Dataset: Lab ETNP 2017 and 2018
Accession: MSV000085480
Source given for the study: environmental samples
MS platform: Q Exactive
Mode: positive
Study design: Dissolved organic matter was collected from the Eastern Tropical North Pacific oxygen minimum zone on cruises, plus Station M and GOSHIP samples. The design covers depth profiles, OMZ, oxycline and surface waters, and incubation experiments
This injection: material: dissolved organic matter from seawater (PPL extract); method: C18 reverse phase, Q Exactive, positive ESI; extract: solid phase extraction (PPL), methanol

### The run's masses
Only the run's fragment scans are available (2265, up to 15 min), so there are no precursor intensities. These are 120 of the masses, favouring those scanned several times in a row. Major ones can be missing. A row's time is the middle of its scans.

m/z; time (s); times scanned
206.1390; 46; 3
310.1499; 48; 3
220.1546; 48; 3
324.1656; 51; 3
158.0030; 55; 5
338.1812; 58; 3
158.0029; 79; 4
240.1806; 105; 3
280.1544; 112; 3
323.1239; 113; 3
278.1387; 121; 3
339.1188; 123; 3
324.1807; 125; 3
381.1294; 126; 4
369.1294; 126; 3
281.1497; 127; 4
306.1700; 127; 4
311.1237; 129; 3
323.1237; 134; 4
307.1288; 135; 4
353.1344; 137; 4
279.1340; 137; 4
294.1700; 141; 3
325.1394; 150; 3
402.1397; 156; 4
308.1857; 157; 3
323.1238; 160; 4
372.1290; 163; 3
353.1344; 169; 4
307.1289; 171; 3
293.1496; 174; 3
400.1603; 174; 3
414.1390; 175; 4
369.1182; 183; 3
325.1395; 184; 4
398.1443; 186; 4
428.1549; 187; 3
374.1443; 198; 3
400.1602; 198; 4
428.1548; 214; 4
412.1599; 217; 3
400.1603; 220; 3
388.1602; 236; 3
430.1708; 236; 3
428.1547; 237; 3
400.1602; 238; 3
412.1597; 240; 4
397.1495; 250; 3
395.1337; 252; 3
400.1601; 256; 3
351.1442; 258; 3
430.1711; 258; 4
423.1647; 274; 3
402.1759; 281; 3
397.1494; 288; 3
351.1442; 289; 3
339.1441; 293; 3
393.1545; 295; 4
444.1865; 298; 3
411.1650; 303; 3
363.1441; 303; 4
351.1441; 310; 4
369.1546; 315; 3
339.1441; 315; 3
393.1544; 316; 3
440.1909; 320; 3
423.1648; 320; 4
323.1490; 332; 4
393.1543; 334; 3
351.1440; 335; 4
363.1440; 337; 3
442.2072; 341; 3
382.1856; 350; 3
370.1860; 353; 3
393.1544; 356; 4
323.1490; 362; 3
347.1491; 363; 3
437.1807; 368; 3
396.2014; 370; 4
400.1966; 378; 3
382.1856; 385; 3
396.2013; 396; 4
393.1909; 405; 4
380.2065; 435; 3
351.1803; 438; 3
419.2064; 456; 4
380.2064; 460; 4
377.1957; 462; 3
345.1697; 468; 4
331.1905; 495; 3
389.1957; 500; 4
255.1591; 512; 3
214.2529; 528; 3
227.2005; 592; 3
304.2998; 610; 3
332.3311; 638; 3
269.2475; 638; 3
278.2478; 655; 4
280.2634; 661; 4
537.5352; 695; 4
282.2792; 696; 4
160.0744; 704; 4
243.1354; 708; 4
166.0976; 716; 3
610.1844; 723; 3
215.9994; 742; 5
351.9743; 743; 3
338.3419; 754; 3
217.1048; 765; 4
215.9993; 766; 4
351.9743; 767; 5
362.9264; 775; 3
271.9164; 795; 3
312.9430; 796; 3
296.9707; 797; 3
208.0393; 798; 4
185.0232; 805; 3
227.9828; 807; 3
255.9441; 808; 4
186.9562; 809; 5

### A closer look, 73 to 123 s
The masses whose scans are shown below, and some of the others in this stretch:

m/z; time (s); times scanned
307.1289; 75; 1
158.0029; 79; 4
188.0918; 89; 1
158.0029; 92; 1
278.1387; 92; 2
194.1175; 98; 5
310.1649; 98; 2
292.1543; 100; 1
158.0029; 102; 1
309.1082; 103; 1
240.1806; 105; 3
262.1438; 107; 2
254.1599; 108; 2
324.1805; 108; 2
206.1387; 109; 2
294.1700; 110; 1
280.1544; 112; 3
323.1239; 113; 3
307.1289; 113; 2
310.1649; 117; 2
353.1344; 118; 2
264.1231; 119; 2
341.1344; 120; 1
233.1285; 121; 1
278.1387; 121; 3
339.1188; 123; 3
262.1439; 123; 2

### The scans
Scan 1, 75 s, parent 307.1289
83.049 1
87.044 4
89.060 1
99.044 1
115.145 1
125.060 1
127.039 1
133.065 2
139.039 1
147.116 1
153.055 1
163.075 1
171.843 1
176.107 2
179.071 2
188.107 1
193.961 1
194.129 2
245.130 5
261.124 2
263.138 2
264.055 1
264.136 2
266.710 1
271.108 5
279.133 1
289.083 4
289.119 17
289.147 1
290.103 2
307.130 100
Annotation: The ion is C15H19N2O5+. Confidence 0.99.
Fragment ions:
  83.049 C5H7O+
  87.044 C4H7O2+
  89.060 C4H9O2+
  99.044 C5H7O2+
  125.060 C7H9O2+
  127.039 C6H7O3+
  133.065 C9H9O+
  139.039 C7H7O3+
  147.116 C11H15+
  153.055 C8H9O3+
  163.075 C10H11O2+
  176.107 C11H14NO+
  179.071 C10H11O3+
  188.107 C12H14NO+
  245.130 C14H17N2O2+ (loss of CH2O3)
  261.124 C14H17N2O3+ (loss of CH2O2)
  271.108 C15H15N2O3+ (loss of 2 H2O)
  289.119 C15H17N2O4+ (loss of H2O)
  290.103 C15H16NO5+ (loss of NH3)
  307.130 C15H19N2O5+ precursor

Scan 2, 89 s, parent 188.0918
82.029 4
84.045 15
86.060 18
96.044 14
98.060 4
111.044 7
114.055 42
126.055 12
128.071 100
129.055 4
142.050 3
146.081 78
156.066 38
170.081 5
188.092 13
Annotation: The ion is C8H14NO4+. Confidence 1.00. Class: Organooxygen compounds.
Fragment ions:
  82.029 C4H4NO+
  84.045 C4H6NO+
  86.060 C4H8NO+
  96.044 C5H6NO+ (loss of C3H8O3)
  111.044 C6H7O2+ (loss of C2H7NO2)
  114.055 C5H8NO2+ (loss of C3H6O2)
  126.055 C6H8NO2+ (loss of C2H6O2)
  128.071 C6H10NO2+ (loss of C2H4O2)
  129.055 C6H9O3+ (loss of C2H5NO)
  146.081 C6H12NO3+ (loss of C2H2O)
  156.066 C7H10NO3+ (loss of CH4O)
  170.081 C8H12NO3+ (loss of H2O)
  188.092 C8H14NO4+ precursor

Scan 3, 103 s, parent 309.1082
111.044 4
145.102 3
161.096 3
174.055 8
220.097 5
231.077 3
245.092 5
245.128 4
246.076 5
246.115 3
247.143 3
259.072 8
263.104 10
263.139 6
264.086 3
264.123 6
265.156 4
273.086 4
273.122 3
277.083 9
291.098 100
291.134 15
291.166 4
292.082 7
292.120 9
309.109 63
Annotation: The ion is C14H17N2O6+. Confidence 1.00.
Fragment ions:
  174.055 C10H8NO2+
  220.097 C12H14NO3+ (loss of C2H3NO3)
  245.092 C13H13N2O3+ (loss of CH2O2 + H2O)
  246.076 C13H12NO4+ (loss of CH5NO2)
  259.072 C13H11N2O4+
  277.083 C13H13N2O5+ (loss of CH4O)
  291.098 C14H15N2O5+ (loss of H2O)
  292.082 C14H14NO6+ (loss of NH3)
  309.109 C14H17N2O6+ precursor

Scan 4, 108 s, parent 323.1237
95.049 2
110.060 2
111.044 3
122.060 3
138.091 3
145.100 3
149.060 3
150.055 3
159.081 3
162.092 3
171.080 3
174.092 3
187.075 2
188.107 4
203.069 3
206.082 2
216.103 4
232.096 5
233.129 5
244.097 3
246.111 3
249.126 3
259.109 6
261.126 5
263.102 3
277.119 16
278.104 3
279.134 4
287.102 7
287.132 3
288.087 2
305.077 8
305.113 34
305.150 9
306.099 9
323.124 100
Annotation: The ion is C15H19N2O6+. Confidence 0.99.
Fragment ions:
  95.049 C6H7O+
  110.060 C6H8NO+
  111.044 C6H7O2+
  122.060 C7H8NO+
  138.091 C8H12NO+
  145.100 C11H13+
  149.060 C9H9O2+
  150.055 C8H8NO2+
  159.081 C11H11O+
  162.092 C10H12NO+
  171.080 C12H11O+
  174.092 C11H12NO+
  187.075 C12H11O2+
  188.107 C12H14NO+
  206.082 C11H12NO3+
  216.103 C13H14NO2+
  232.096 C13H14NO3+ (loss of C2H5NO3)
  233.129 C13H17N2O2+ (loss of C2H2O4)
  244.097 C14H14NO3+ (loss of CH5NO3)
  263.102 C13H15N2O4+ (loss of C2H4O2)
  277.119 C14H17N2O4+ (loss of CH2O2)
  279.134 C14H19N2O4+ (loss of CO2)
  287.102 C15H15N2O4+ (loss of 2 H2O)
  288.087 C15H14NO5+ (loss of H2O + NH3)
  305.113 C15H17N2O5+ (loss of H2O)
  323.124 C15H19N2O6+ precursor

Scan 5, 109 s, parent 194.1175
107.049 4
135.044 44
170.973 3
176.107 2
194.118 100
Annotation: The ion is C11H16NO2+. Confidence 1.00.
Fragment ions:
  107.049 C7H7O+ (loss of C4H9NO)
  135.044 C8H7O2+ (loss of C3H9N)
  194.118 C11H16NO2+ precursor

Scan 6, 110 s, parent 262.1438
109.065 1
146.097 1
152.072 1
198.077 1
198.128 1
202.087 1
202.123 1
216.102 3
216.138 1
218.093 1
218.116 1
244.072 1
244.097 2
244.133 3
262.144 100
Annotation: The ion is C15H20NO3+. Confidence 1.00.
Fragment ions:
  109.065 C7H9O+
  146.097 C10H12N+
  198.128 C14H16N+ (loss of CH2O2 + H2O)
  202.087 C12H12NO2+ (loss of C3H8O)
  202.123 C13H16NO+ (loss of C2H4O2)
  216.102 C13H14NO2+ (loss of C2H6O)
  216.138 C14H18NO+ (loss of CH2O2)
  218.093 C13H14O3+•
  244.133 C15H18NO2+ (loss of H2O)
  262.144 C15H20NO3+ precursor

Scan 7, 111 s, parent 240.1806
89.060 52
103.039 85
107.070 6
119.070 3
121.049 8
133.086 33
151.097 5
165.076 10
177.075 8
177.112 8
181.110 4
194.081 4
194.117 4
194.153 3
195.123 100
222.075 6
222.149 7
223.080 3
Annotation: Likely formula C10H22O5 ([M+NH4]+, ion C10H26NO5+). Confidence 0.91. Class: Organooxygen compounds.
Chance of each structure for C10H22O5 [M+NH4]+:
  0.43 3,6,9,12-Tetraoxatetradecan-1-ol, CCOCCOCCOCCOCCO
  0.57 something else
Fragment ions:
  89.060 C4H9O2+
  103.039 C4H7O3+
  107.070 C4H11O3+
  121.049 C4H9O4+
  151.097 C6H15O4+ (loss of C4H11NO)
  177.112 C8H17O4+
  195.123 C8H19O5+ (loss of C2H7N)

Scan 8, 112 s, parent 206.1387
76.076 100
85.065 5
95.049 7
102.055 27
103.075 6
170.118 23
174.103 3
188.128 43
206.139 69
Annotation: [M+H]+ of Dexpanthenol (C9H19NO4); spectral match. CC(C)(CO)C(O)C(=O)NCCCO A positional isomer or stereoisomer could give the same spectrum.
Fragment ions:
  76.076 C3H10NO+
  85.065 C5H9O+
  95.049 C6H7O+
  102.055 C4H8NO2+
  103.075 C5H11O2+
  170.118 C9H16NO2+ (loss of 2 H2O)
  188.128 C9H18NO3+ (loss of H2O)
  206.139 C9H20NO4+ precursor

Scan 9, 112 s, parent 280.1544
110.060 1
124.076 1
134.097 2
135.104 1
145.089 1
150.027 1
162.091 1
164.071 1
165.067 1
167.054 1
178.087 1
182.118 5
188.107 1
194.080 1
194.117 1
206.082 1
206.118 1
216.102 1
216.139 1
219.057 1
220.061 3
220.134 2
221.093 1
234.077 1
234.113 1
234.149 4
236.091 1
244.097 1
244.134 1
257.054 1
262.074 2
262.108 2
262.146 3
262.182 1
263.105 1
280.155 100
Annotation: The ion is C15H22NO4+. Confidence 0.98.
Fragment ions:
  110.060 C6H8NO+
  124.076 C7H10NO+
  134.097 C9H12N+
  135.104 C9H13N+•
  145.089 C10H11N+•
  162.091 C10H12NO+
  164.071 C9H10NO2+
  178.087 C10H12NO2+
  182.118 C10H16NO2+ (loss of C5H6O2)
  188.107 C12H14NO+ (loss of C3H8O3)
  194.117 C11H16NO2+ (loss of C4H6O2)
  206.082 C11H12NO3+ (loss of C4H10O)
  206.118 C12H16NO2+ (loss of C3H6O2)
  216.102 C13H14NO2+
  216.139 C14H18NO+ (loss of CH2O2 + H2O)
  220.134 C13H18NO2+ (loss of C2H4O2)
  234.113 C13H16NO3+ (loss of C2H6O)
  234.149 C14H20NO2+ (loss of CH2O2)
  236.091 C12H14NO4+ (loss of C3H8)
  244.134 C15H18NO2+ (loss of 2 H2O)
  280.155 C15H22NO4+ precursor

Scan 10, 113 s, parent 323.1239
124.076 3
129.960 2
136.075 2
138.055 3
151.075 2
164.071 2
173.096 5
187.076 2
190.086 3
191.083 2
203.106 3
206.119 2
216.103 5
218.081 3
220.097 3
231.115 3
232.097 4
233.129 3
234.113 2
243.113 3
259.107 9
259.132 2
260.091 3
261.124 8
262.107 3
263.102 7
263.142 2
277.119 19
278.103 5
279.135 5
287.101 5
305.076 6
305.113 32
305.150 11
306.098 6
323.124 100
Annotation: The ion is C15H19N2O6+. Confidence 0.99.
Fragment ions:
  124.076 C7H10NO+
  136.075 C8H10NO+
  138.055 C7H8NO2+
  151.075 C9H11O2+
  164.071 C9H10NO2+
  173.096 C12H13O+
  187.076 C12H11O2+
  190.086 C11H12NO2+
  203.106 C13H15O2+
  206.119 C12H16NO2+
  216.103 C13H14NO2+
  218.081 C12H12NO3+
  220.097 C12H14NO3+
  232.097 C13H14NO3+ (loss of C2H5NO3)
  233.129 C13H17N2O2+ (loss of C2H2O4)
  234.113 C13H16NO3+ (loss of C2H3NO3)
  243.113 C14H15N2O2+ (loss of CH4O4)
  259.107 C14H15N2O3+ (loss of CH2O2 + H2O)
  260.091 C14H14NO4+ (loss of CH5NO2)
  261.124 C14H17N2O3+ (loss of CH2O3)
  262.107 C14H16NO4+ (loss of CH3NO2)
  263.102 C13H15N2O4+ (loss of C2H4O2)
  277.119 C14H17N2O4+ (loss of CH2O2)
  278.103 C14H16NO5+ (loss of CH3NO)
  279.135 C14H19N2O4+ (loss of CO2)
  305.113 C15H17N2O5+ (loss of H2O)
  306.098 C15H16NO6+ (loss of NH3)
  323.124 C15H19N2O6+ precursor

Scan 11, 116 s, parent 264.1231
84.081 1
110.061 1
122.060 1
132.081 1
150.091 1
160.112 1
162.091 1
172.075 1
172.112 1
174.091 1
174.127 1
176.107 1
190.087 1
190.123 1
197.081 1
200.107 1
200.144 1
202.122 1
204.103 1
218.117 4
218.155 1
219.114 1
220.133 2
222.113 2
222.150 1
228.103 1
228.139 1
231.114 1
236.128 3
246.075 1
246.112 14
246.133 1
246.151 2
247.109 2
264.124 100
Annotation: The ion is C14H18NO4+. Confidence 1.00.
Fragment ions:
  84.081 C5H10N+
  132.081 C9H10N+
  150.091 C9H12NO+
  160.112 C11H14N+
  162.091 C10H12NO+
  172.075 C11H10NO+ (loss of C3H8O3)
  172.112 C12H14N+ (loss of C2H4O4)
  174.091 C11H12NO+ (loss of C3H6O3)
  174.127 C12H16N+ (loss of C2H2O4)
  176.107 C11H14NO+ (loss of C3H4O3)
  190.087 C11H12NO2+ (loss of C3H6O2)
  190.123 C12H16NO+ (loss of C2H2O3)
  197.081 C10H13O4+ (loss of C4H5N)
  200.107 C13H14NO+ (loss of CH2O2 + H2O)
  202.122 C13H16NO+ (loss of CH2O3)
  204.103 C12H14NO2+ (loss of C2H4O2)
  218.117 C13H16NO2+ (loss of CH2O2)
  220.133 C13H18NO2+ (loss of CO2)
  222.113 C12H16NO3+ (loss of C2H2O)
  228.103 C14H14NO2+ (loss of 2 H2O)
  236.128 C13H18NO3+ (loss of CO)
  246.112 C14H16NO3+ (loss of H2O)
  264.124 C14H18NO4+ precursor

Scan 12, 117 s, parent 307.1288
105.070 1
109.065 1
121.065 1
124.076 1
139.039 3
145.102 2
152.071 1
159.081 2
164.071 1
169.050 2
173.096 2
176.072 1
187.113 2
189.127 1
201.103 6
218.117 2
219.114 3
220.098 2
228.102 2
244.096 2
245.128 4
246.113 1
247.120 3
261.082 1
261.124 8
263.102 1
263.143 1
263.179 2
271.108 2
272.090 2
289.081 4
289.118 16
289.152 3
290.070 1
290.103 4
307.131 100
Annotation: The ion is C15H19N2O5+. Confidence 0.99.
Fragment ions:
  105.070 C8H9+
  109.065 C7H9O+
  121.065 C8H9O+
  124.076 C7H10NO+
  139.039 C7H7O3+
  145.102 C11H13+
  152.071 C8H10NO2+
  159.081 C11H11O+
  164.071 C9H10NO2+
  169.050 C8H9O4+
  173.096 C12H13O+
  187.113 C13H15O+
  218.117 C13H16NO2+ (loss of C2H3NO3)
  219.114 C12H15N2O2+ (loss of C3H4O3)
  228.102 C14H14NO2+ (loss of CH5NO3)
  244.096 C14H14NO3+ (loss of CH5NO2)
  245.128 C14H17N2O2+ (loss of CH2O3)
  246.113 C14H16NO3+ (loss of CH3NO2)
  247.120 C14H17NO3+•
  261.124 C14H17N2O3+ (loss of CH2O2)
  263.102 C13H15N2O4+ (loss of C2H4O)
  271.108 C15H15N2O3+ (loss of 2 H2O)
  289.118 C15H17N2O4+ (loss of H2O)
  290.103 C15H16NO5+ (loss of NH3)
  307.131 C15H19N2O5+ precursor

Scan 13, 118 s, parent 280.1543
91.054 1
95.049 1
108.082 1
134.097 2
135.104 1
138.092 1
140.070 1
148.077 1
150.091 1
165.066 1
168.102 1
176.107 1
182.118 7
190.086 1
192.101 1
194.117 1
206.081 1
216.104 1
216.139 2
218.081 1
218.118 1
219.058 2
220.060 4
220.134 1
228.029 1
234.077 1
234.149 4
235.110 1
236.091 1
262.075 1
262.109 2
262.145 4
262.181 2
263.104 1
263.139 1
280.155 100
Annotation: The ion is C15H22NO4+. Confidence 0.98.
Fragment ions:
  91.054 C7H7+
  95.049 C6H7O+
  108.082 C7H10N+
  134.097 C9H12N+
  138.092 C8H12NO+
  140.070 C7H10NO2+
  150.091 C9H12NO+
  168.102 C9H14NO2+
  176.107 C11H14NO+
  182.118 C10H16NO2+ (loss of C5H6O2)
  190.086 C11H12NO2+ (loss of C4H10O2)
  194.117 C11H16NO2+ (loss of C4H6O2)
  206.081 C11H12NO3+ (loss of C4H10O)
  216.139 C14H18NO+ (loss of CH2O2 + H2O)
  218.081 C12H12NO3+
  218.118 C13H16NO2+ (loss of C2H6O2)
  220.134 C13H18NO2+ (loss of C2H4O2)
  234.149 C14H20NO2+ (loss of CH2O2)
  236.091 C12H14NO4+ (loss of C3H8)
  280.155 C15H22NO4+ precursor

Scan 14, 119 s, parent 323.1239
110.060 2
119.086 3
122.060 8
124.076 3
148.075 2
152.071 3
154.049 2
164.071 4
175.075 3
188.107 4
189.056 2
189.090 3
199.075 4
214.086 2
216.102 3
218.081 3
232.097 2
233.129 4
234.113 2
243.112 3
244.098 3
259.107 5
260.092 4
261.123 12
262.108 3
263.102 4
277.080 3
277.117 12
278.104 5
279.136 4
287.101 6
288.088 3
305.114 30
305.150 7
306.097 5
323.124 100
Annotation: The ion is C15H19N2O6+. Confidence 1.00.
Fragment ions:
  110.060 C6H8NO+
  119.086 C9H11+
  122.060 C7H8NO+
  124.076 C7H10NO+
  148.075 C9H10NO+
  152.071 C8H10NO2+
  154.049 C7H8NO3+
  164.071 C9H10NO2+
  175.075 C11H11O2+
  188.107 C12H14NO+
  189.056 C11H9O3+
  189.090 C12H13O2+
  199.075 C13H11O2+
  214.086 C13H12NO2+
  216.102 C13H14NO2+
  218.081 C12H12NO3+
  232.097 C13H14NO3+ (loss of C2H5NO3)
  233.129 C13H17N2O2+ (loss of C2H2O4)
  234.113 C13H16NO3+ (loss of C2H3NO3)
  260.092 C14H14NO4+ (loss of CH5NO2)
  261.123 C14H17N2O3+ (loss of CH2O3)
  262.108 C14H16NO4+ (loss of CH3NO2)
  263.102 C13H15N2O4+ (loss of C2H4O2)
  305.114 C15H17N2O5+ (loss of H2O)
  306.097 C15H16NO6+ (loss of NH3)
  323.124 C15H19N2O6+ precursor

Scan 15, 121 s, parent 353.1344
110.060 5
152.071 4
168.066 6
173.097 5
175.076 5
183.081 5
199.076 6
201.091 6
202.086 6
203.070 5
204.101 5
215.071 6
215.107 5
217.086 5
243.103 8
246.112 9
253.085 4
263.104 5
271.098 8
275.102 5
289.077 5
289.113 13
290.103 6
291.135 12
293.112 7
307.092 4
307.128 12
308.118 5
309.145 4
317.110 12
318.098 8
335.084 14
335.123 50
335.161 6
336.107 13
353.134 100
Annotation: The ion is C16H21N2O7+. Confidence 0.96.
Fragment ions:
  110.060 C6H8NO+
  152.071 C8H10NO2+
  168.066 C8H10NO3+
  173.097 C12H13O+
  175.076 C11H11O2+
  183.081 C13H11O+
  199.076 C13H11O2+
  201.091 C13H13O2+
  202.086 C12H12NO2+
  203.070 C12H11O3+
  204.101 C12H14NO2+
  215.071 C13H11O3+
  215.107 C14H15O2+
  217.086 C13H13O3+
  246.112 C14H16NO3+
  263.104 C13H15N2O4+ (loss of C3H6O3)
  275.102 C14H15N2O4+ (loss of C2H6O3)
  290.103 C15H16NO5+ (loss of CH5NO2)
  307.092 C14H15N2O6+ (loss of C2H6O)
  307.128 C15H19N2O5+ (loss of CH2O2)
  309.145 C15H21N2O5+ (loss of CO2)
  318.098 C16H16NO6+ (loss of H2O + NH3)
  335.123 C16H19N2O6+ (loss of H2O)
  336.107 C16H18NO7+ (loss of NH3)
  353.134 C16H21N2O7+ precursor

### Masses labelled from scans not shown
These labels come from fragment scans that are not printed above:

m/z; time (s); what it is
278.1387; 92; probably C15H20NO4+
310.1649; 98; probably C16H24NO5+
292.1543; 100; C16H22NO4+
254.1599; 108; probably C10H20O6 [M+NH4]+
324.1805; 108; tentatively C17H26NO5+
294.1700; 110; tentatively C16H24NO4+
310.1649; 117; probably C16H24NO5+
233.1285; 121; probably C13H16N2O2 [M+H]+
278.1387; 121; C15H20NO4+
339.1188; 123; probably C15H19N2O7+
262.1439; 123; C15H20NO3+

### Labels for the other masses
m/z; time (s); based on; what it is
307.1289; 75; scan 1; C15H19N2O5+
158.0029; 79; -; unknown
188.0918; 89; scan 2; C8H14NO4+
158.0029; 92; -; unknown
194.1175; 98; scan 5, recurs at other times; C11H16NO2+ (perhaps background, or a peak's tail)
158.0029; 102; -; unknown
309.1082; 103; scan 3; C14H17N2O6+
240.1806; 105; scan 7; probably C10H22O5 [M+NH4]+
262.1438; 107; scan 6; C15H20NO3+
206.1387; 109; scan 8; putatively Dexpanthenol, C9H19NO4 [M+H]+
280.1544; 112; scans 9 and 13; C15H22NO4+
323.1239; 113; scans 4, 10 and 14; C15H19N2O6+
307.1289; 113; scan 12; C15H19N2O5+
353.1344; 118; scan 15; C16H21N2O7+
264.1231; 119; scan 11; C14H18NO4+
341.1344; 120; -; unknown